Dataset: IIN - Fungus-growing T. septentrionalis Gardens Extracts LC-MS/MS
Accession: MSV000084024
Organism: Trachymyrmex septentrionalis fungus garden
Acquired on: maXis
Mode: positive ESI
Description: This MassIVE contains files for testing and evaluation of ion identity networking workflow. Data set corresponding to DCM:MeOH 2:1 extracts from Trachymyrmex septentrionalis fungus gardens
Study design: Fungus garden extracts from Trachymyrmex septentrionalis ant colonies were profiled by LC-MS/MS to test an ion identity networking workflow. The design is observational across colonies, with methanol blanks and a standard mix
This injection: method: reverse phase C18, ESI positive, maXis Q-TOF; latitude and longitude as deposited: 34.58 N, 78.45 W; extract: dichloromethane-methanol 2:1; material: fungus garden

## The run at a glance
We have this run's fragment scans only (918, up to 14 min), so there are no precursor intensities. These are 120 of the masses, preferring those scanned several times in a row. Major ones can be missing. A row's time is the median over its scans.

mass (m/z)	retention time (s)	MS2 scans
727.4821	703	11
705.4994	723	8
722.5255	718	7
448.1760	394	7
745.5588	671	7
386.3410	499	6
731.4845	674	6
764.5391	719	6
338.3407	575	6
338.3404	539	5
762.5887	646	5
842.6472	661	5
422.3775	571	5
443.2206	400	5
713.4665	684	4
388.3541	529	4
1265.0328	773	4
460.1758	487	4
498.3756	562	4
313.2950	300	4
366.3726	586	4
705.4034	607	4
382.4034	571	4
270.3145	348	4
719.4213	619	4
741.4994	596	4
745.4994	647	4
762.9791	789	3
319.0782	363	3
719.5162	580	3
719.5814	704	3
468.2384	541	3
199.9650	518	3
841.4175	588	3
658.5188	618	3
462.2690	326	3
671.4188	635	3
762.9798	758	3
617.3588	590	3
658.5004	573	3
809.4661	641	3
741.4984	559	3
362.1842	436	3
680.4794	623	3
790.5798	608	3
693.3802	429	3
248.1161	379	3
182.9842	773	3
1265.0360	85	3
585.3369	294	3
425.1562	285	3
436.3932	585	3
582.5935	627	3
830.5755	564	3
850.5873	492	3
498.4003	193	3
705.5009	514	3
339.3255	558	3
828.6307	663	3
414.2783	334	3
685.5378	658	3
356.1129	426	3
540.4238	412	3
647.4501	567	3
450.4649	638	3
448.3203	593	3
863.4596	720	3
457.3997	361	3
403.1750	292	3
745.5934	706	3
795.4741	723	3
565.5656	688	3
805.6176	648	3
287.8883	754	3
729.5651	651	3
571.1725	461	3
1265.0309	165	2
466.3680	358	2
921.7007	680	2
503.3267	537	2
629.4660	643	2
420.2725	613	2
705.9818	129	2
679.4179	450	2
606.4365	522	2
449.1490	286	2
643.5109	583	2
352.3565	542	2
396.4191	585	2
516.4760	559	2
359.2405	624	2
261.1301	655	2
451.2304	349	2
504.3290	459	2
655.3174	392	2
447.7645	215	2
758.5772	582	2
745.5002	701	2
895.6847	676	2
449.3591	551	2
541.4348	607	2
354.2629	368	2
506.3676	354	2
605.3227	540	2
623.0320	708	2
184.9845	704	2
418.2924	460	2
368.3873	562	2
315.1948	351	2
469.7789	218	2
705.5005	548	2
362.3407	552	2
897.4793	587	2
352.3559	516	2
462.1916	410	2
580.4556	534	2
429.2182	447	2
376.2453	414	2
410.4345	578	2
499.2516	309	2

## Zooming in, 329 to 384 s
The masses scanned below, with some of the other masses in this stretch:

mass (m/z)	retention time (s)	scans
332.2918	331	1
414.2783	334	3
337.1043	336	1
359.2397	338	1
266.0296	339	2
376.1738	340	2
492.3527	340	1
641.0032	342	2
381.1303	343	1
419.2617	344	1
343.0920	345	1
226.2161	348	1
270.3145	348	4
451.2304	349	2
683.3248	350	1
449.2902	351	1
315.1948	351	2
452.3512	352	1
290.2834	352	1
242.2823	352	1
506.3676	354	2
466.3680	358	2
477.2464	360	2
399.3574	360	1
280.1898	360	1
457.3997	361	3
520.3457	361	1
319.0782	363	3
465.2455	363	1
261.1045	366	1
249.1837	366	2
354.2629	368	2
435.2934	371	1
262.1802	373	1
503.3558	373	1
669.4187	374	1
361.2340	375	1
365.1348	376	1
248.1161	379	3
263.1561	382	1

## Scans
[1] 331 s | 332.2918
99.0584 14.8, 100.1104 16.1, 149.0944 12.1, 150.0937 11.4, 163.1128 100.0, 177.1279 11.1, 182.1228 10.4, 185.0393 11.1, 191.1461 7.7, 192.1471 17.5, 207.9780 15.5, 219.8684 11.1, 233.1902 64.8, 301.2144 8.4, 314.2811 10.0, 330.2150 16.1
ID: Ranked ion formulas (unconfirmed): C22H38NO+ 0.64. If right, neutral C22H37NO, [M+H]+. If C22H38NO+: assigned ions: 233.1902 C16H25O+, 177.1279 C12H17O+, 163.1128 C11H15O+.

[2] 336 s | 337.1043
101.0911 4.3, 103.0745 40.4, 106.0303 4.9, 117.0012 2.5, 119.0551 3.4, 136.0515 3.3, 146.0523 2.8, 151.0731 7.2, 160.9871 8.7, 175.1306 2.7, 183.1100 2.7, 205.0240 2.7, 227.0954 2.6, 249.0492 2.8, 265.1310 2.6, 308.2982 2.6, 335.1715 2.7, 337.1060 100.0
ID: Likely Diethylene glycol dibenzoate, O=C(OCCOCCOC(=O)c1ccccc1)c1ccccc1 (C18H18O5, [M+Na]+). This ion alone may not settle the call.
Annotated peaks:
  337.1060: C18H18NaO5+ (precursor)
  151.0731: C7H12NaO2+
  103.0745: C5H11O2+

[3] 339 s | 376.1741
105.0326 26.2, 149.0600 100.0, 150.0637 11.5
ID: [M+NH4]+ of C20H22O6: Triethylene glycol dibenzoate, O=C(OCCOCCOCCOC(=O)c1ccccc1)c1ccccc1.
Annotated peaks:
  149.0600: C9H9O2+
  105.0326: C7H5O+ benzoyl
Ranked candidates for C20H22O6 [M+NH4]+:
  Triethylene glycol dibenzoate, O=C(OCCOCCOCCOC(=O)c1ccccc1)c1ccccc1: 0.97
  none of these: 0.03

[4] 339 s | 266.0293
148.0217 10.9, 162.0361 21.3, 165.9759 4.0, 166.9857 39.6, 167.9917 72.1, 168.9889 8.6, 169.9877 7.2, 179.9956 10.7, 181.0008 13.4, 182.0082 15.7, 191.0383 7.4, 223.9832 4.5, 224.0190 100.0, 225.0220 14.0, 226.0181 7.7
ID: Likely 3-(1,3-Benzothiazol-2-ylthio)pentane-2,4-dione, CC(=O)C(Sc1nc2ccccc2s1)C(C)=O (C12H11NO2S2, [M+H]+).
Annotated peaks:
  224.0190: C10H10NOS2+ (loss of C2H2O)
  223.9832: C9H6NO2S2+ (loss of C3H6)
  182.0082: C8H8NS2+ (loss of C4H4O2)
  162.0361: C9H8NS+
  148.0217: C8H6NS+
Ranked candidates for C12H11NO2S2 [M+H]+:
  3-(1,3-Benzothiazol-2-ylthio)pentane-2,4-dione, CC(=O)C(Sc1nc2ccccc2s1)C(C)=O: 0.73
  none of these: 0.27

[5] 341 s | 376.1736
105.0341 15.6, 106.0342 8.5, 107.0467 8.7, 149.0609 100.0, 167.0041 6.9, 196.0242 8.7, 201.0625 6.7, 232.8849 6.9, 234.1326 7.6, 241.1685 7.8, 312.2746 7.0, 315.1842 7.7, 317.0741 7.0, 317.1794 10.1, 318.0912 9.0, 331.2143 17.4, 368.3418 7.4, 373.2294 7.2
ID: Likely Triethylene glycol dibenzoate, O=C(OCCOCCOCCOC(=O)c1ccccc1)c1ccccc1 (C20H22O6, [M+NH4]+). Likely class: Benzene and substituted derivatives. A better scan would help confirm this.
Annotated peaks:
  234.1326: C10H20NO5+
  196.0242: C8H6NO5+
  149.0609: C9H9O2+
  105.0341: C7H5O+ benzoyl
Ranked candidates for C20H22O6 [M+NH4]+:
  Triethylene glycol dibenzoate, O=C(OCCOCCOCCOC(=O)c1ccccc1)c1ccccc1: 0.90
  none of these: 0.10

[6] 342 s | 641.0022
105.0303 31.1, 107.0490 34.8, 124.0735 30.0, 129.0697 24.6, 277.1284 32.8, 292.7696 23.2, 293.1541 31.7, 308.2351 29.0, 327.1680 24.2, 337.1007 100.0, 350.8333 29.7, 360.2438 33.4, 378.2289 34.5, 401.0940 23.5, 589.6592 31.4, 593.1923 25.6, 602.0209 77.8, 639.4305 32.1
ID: Small ions: 129.0697 C10H9+.

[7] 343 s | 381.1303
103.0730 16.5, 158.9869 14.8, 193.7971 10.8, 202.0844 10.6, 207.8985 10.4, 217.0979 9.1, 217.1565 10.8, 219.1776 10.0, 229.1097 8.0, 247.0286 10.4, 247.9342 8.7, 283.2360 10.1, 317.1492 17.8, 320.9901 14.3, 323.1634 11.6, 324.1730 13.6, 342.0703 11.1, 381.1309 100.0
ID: Elutes with scan 3, and together they fit one molecule, C20H22O6, as [M+NH4]+ there and [M+Na]+ here. That would make the ion C20H22NaO6+.

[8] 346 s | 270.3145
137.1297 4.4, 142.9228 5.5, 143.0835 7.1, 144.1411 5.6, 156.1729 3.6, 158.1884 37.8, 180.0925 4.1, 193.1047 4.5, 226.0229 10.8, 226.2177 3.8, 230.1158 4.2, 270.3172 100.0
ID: Best ion formula, uncertain: C18H40N+.

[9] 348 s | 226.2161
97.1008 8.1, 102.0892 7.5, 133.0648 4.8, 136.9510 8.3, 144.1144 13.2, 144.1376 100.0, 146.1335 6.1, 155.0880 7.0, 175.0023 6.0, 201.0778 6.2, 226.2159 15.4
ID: C14H28NO+; most likely C14H27NO as [M+H]+. No structure assigned.
Annotated peaks:
  226.2159: C14H28NO+ (precursor)
  144.1376: C8H18NO+ (loss of C6H10)
  97.1008: C7H13+
Ranked candidates for C14H27NO [M+H]+:
  N-cyclohexyloctanamide, CCCCCCCC(=O)NC1CCCCC1: 0.17
  N-(cyclopentylmethyl)octanamide, CCCCCCCC(=O)NCC1CCCC1: 0.07
  none of these: 0.76

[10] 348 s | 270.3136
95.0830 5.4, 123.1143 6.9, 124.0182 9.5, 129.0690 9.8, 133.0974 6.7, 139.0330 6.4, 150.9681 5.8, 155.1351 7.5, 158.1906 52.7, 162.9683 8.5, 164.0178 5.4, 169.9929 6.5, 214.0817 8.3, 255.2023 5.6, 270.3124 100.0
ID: Small ions: 158.1906 C10H24N+. Ranked ion formulas (unconfirmed): C18H40N+ 0.24.

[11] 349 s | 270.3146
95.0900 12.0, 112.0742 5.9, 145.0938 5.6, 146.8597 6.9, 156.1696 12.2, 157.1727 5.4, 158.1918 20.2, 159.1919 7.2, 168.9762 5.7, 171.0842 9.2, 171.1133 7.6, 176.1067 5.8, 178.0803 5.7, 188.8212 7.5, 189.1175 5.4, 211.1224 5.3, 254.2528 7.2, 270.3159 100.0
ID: Best ion formula, uncertain: C18H40N+.

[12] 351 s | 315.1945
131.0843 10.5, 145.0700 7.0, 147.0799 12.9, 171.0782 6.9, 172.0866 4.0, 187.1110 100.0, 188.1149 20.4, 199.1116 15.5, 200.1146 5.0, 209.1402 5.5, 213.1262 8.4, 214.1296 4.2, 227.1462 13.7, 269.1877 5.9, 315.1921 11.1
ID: [M+H]+ of C20H26O3; best candidate, uncertain: CC(C)c1ccc2c(c1)C(=O)CC1C(C)(C(=O)O)CCCC21C.
Annotated peaks:
  315.1921: C20H27O3+ (precursor)
  269.1877: C19H25O+ (loss of CH2O2)
  213.1262: C15H17O+
  199.1116: C14H15O+
  187.1110: C13H15O+
  147.0799: C10H11O+
  131.0843: C10H11+
Ranked candidates for C20H26O3 [M+H]+:
  CC(C)c1ccc2c(c1)C(=O)CC1C(C)(C(=O)O)CCCC21C: 0.65
  CC(C)c1ccc2c(c1)C(=O)CC1C(C)(C)CCCC21C(=O)O: 0.06
  CC(C)c1ccc2c(c1)C(=O)CC1C(C)(OC=O)CCCC21C: 0.05
  CC(C)c1ccc2c(c1)CC(=O)C1C(C)(C(=O)O)CCCC21C: 0.04
  CC(C)c1ccc2c(c1)C(=O)CC1(C)C(C(=O)O)CCCC21C: 0.04
  none of these: 0.16

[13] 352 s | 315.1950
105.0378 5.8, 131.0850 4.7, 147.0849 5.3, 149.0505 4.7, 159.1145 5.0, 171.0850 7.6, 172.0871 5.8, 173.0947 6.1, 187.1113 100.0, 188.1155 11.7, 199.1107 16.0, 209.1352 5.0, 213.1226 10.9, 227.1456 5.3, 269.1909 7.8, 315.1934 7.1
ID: No confident match or formula.

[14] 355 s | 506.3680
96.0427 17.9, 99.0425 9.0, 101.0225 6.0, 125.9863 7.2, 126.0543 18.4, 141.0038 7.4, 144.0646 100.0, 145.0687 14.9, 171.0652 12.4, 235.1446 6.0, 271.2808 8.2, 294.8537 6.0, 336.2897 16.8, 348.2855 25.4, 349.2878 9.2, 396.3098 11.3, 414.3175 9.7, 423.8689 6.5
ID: Best ion formula, uncertain: C26H52NO8+.
Annotated peaks:
  414.3175: C23H44NO5+ (loss of C3H8O3)
  396.3098: C23H42NO4+
  171.0652: C8H11O4+
  144.0646: C6H10NO3+
  126.0543: C6H8NO2+
  101.0225: C4H5O3+

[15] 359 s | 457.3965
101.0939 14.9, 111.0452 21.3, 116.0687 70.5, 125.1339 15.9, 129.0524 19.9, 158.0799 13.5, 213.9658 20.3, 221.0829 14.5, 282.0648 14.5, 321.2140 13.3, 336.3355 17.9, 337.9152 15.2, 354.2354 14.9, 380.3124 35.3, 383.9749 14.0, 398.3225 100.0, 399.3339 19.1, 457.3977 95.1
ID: Mass differences fit C3H9N to 398.3225. Small ions: 111.0452 C6H7O2+.

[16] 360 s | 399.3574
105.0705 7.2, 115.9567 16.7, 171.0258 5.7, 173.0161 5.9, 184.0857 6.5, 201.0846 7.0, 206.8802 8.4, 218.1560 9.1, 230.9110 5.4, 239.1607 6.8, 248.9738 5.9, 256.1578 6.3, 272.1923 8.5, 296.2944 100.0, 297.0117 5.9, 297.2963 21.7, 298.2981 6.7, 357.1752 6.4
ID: C23H47N2O3+; most likely C23H46N2O3 as [M+H]+. No structure assigned.
Annotated peaks:
  296.2944: C19H38NO+
  105.0705: C8H9+
Ranked candidates for C23H46N2O3 [M+H]+:
  pendecamaine, CCCCCCCCCCCCCCCC(=O)NCCC[N+](C)(C)CC(=O)[O-]: 0.49
  none of these: 0.51

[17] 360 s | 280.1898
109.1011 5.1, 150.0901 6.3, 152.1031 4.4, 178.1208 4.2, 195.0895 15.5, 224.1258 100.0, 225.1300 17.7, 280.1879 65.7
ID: The ion is C16H26NO3+. A better scan would help confirm this. Much of the strong signal is not assigned to this ion.

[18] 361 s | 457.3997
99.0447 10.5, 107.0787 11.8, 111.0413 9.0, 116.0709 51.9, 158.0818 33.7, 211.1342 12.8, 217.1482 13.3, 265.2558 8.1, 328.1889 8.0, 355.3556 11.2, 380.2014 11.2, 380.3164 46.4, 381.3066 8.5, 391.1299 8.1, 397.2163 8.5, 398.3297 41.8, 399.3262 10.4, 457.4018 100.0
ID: Small ions: 116.0709 C5H10NO2+, 99.0447 C5H7O2+.

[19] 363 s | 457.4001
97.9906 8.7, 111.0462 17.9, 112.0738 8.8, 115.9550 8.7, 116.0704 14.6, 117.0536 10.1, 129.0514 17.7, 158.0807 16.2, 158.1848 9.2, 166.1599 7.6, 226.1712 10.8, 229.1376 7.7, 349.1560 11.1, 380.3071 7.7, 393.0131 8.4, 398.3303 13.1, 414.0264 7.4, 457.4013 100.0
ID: Small ions: 166.1599 C11H20N+, 117.0536 C5H9O3+, 116.0704 C5H10NO2+.

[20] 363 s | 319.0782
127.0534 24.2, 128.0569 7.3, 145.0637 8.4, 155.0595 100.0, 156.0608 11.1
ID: C20H15O2S+; most likely C20H14O2S as [M+H]+. No structure assigned. Much of the strong signal is not assigned to this ion.

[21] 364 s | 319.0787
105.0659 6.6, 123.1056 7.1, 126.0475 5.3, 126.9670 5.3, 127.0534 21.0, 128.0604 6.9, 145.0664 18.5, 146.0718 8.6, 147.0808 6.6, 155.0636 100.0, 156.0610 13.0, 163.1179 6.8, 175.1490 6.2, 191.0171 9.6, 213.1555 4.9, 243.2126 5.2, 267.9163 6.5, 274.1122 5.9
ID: C20H15O2S+; most likely C20H14O2S as [M+H]+. No structure assigned. Much of the strong signal is not assigned to this ion.

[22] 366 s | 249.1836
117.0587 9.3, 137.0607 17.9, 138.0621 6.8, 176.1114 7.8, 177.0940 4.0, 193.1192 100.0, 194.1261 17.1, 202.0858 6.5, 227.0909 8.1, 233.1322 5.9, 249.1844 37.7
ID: The ion is C16H25O2+. A better scan would help confirm this. Much of the strong signal is not assigned to this ion.

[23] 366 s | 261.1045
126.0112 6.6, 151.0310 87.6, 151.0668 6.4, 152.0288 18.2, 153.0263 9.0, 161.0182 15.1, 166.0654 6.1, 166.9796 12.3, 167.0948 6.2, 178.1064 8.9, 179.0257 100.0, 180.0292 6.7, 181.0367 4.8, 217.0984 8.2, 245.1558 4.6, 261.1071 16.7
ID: Ranked ion formulas (unconfirmed): C14H17N2OS+ 0.29.

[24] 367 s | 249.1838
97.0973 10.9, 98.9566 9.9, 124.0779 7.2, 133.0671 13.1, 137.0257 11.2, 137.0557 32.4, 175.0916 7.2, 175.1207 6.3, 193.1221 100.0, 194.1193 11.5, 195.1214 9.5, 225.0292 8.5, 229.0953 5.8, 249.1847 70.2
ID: C16H25O2+; most likely C16H24O2 as [M+H]+. No structure assigned. A better scan would help confirm this.
Annotated peaks:
  249.1847: C16H25O2+ (precursor)
  193.1221: C12H17O2+ (loss of C4H8)
Ranked candidates for C16H24O2 [M+H]+:
  3',5'-Bis(tert-butyl)-4'-hydroxyacetophenone, CC(=O)c1cc(C(C)(C)C)c(O)c(C(C)(C)C)c1: 0.29
  none of these: 0.71

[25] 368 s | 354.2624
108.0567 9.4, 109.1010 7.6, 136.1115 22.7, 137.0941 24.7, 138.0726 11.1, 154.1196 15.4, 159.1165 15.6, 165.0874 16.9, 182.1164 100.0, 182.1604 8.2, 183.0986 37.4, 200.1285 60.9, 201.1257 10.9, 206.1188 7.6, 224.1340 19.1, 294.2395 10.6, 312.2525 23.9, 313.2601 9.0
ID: C20H36NO4+; most likely C20H35NO4 as [M+H]+. No structure assigned.
Annotated peaks:
  312.2525: C18H34NO3+ (loss of C2H2O)
  200.1285: C10H18NO3+
  182.1164: C10H16NO2+
  159.1165: C12H15+
  136.1115: C9H14N+
  109.1010: C8H13+

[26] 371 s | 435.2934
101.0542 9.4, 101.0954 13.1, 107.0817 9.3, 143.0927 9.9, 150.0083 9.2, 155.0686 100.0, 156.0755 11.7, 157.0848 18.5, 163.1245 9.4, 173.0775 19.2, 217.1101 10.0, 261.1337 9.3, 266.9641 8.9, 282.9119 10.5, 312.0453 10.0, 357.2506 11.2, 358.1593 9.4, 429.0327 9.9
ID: Best ion formula, uncertain: C22H43O8+. Much of the strong signal is not assigned to this ion.

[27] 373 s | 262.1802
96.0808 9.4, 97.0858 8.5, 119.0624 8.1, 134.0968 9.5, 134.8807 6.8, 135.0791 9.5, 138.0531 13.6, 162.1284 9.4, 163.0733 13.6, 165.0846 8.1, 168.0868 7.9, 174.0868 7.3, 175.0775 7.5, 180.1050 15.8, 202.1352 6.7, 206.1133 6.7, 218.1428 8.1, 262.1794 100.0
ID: Best ion formula, uncertain: C16H24NO2+.

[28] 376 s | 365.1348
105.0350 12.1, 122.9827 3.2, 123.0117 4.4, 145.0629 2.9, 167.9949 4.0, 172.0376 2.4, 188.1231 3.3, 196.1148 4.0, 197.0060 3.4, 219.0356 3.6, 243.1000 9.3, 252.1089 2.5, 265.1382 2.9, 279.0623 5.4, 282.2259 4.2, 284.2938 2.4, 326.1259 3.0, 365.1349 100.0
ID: The ion is C20H22NaO5+. This ion alone may not settle the call.

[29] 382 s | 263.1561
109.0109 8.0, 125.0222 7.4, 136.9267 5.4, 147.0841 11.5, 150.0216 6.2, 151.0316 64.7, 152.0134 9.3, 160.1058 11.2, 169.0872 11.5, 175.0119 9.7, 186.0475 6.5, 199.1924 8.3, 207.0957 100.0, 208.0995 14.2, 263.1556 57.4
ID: Best ion formula, uncertain: C15H23N2S+. This spectrum alone may not be enough to confirm it.
Annotated peaks:
  263.1556: C15H23N2S+ (precursor)
  207.0957: C11H15N2S+ (loss of C4H8)
  151.0316: C7H7N2S+
  109.0109: C6H5S+
Ranked candidates for C15H22N2S [M+H]+:
  N,N-dibutyl-1,3-benzothiazol-2-amine, CCCCN(CCCC)c1nc2ccccc2s1: 0.23
  none of these: 0.77

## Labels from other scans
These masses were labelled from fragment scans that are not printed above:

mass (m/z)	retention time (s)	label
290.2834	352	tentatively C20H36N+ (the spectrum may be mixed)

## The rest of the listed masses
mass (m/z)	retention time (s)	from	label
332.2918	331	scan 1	unknown
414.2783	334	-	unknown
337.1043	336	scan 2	likely Diethylene glycol dibenzoate, C18H18O5 [M+Na]+, usually a lab contaminant
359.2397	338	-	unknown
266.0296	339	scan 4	likely 3-(1,3-Benzothiazol-2-ylthio)pentane-2,4-dione, C12H11NO2S2 [M+H]+, usually a lab contaminant
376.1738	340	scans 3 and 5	Triethylene glycol dibenzoate, C20H22O6 [M+NH4]+, usually a lab contaminant
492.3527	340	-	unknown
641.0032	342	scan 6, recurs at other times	unknown (perhaps background, or a peak's tail)
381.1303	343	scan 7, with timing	probably [M+Na]+ of the molecule that gives 376.1738 (Triethylene glycol dibenzoate), usually a lab contaminant
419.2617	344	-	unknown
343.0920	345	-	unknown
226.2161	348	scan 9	probably C14H27NO [M+H]+
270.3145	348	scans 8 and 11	tentatively C18H40N+
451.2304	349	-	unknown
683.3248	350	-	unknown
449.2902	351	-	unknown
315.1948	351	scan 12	tentatively CC(C)c1ccc2c(c1)C(=O)CC1C(C)(C(=O)O)CCCC21C, C20H26O3 [M+H]+
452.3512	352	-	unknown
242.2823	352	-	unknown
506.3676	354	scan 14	tentatively C26H52NO8+
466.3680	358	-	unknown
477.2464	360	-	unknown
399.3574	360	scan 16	probably C23H46N2O3 [M+H]+
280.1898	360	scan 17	probably C16H26NO3+ (the spectrum may be mixed)
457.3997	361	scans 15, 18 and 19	unknown
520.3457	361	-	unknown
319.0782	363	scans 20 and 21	probably C20H14O2S [M+H]+ (the spectrum may be mixed)
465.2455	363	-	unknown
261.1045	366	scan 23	unknown
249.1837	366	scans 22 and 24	probably C16H24O2 [M+H]+
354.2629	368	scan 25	probably C20H35NO4 [M+H]+
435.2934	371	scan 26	tentatively C22H43O8+ (the spectrum may be mixed)
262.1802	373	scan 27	tentatively C16H24NO2+
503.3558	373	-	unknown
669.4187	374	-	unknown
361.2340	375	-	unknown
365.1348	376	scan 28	probably C20H22NaO5+
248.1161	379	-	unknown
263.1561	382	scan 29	tentatively C15H23N2S+

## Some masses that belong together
- At 340 s, 2 masses probably come from one molecule, Triethylene glycol dibenzoate (C20H22O6), usually a lab contaminant: 376.1738 [M+NH4]+ and 381.1303 [M+Na]+.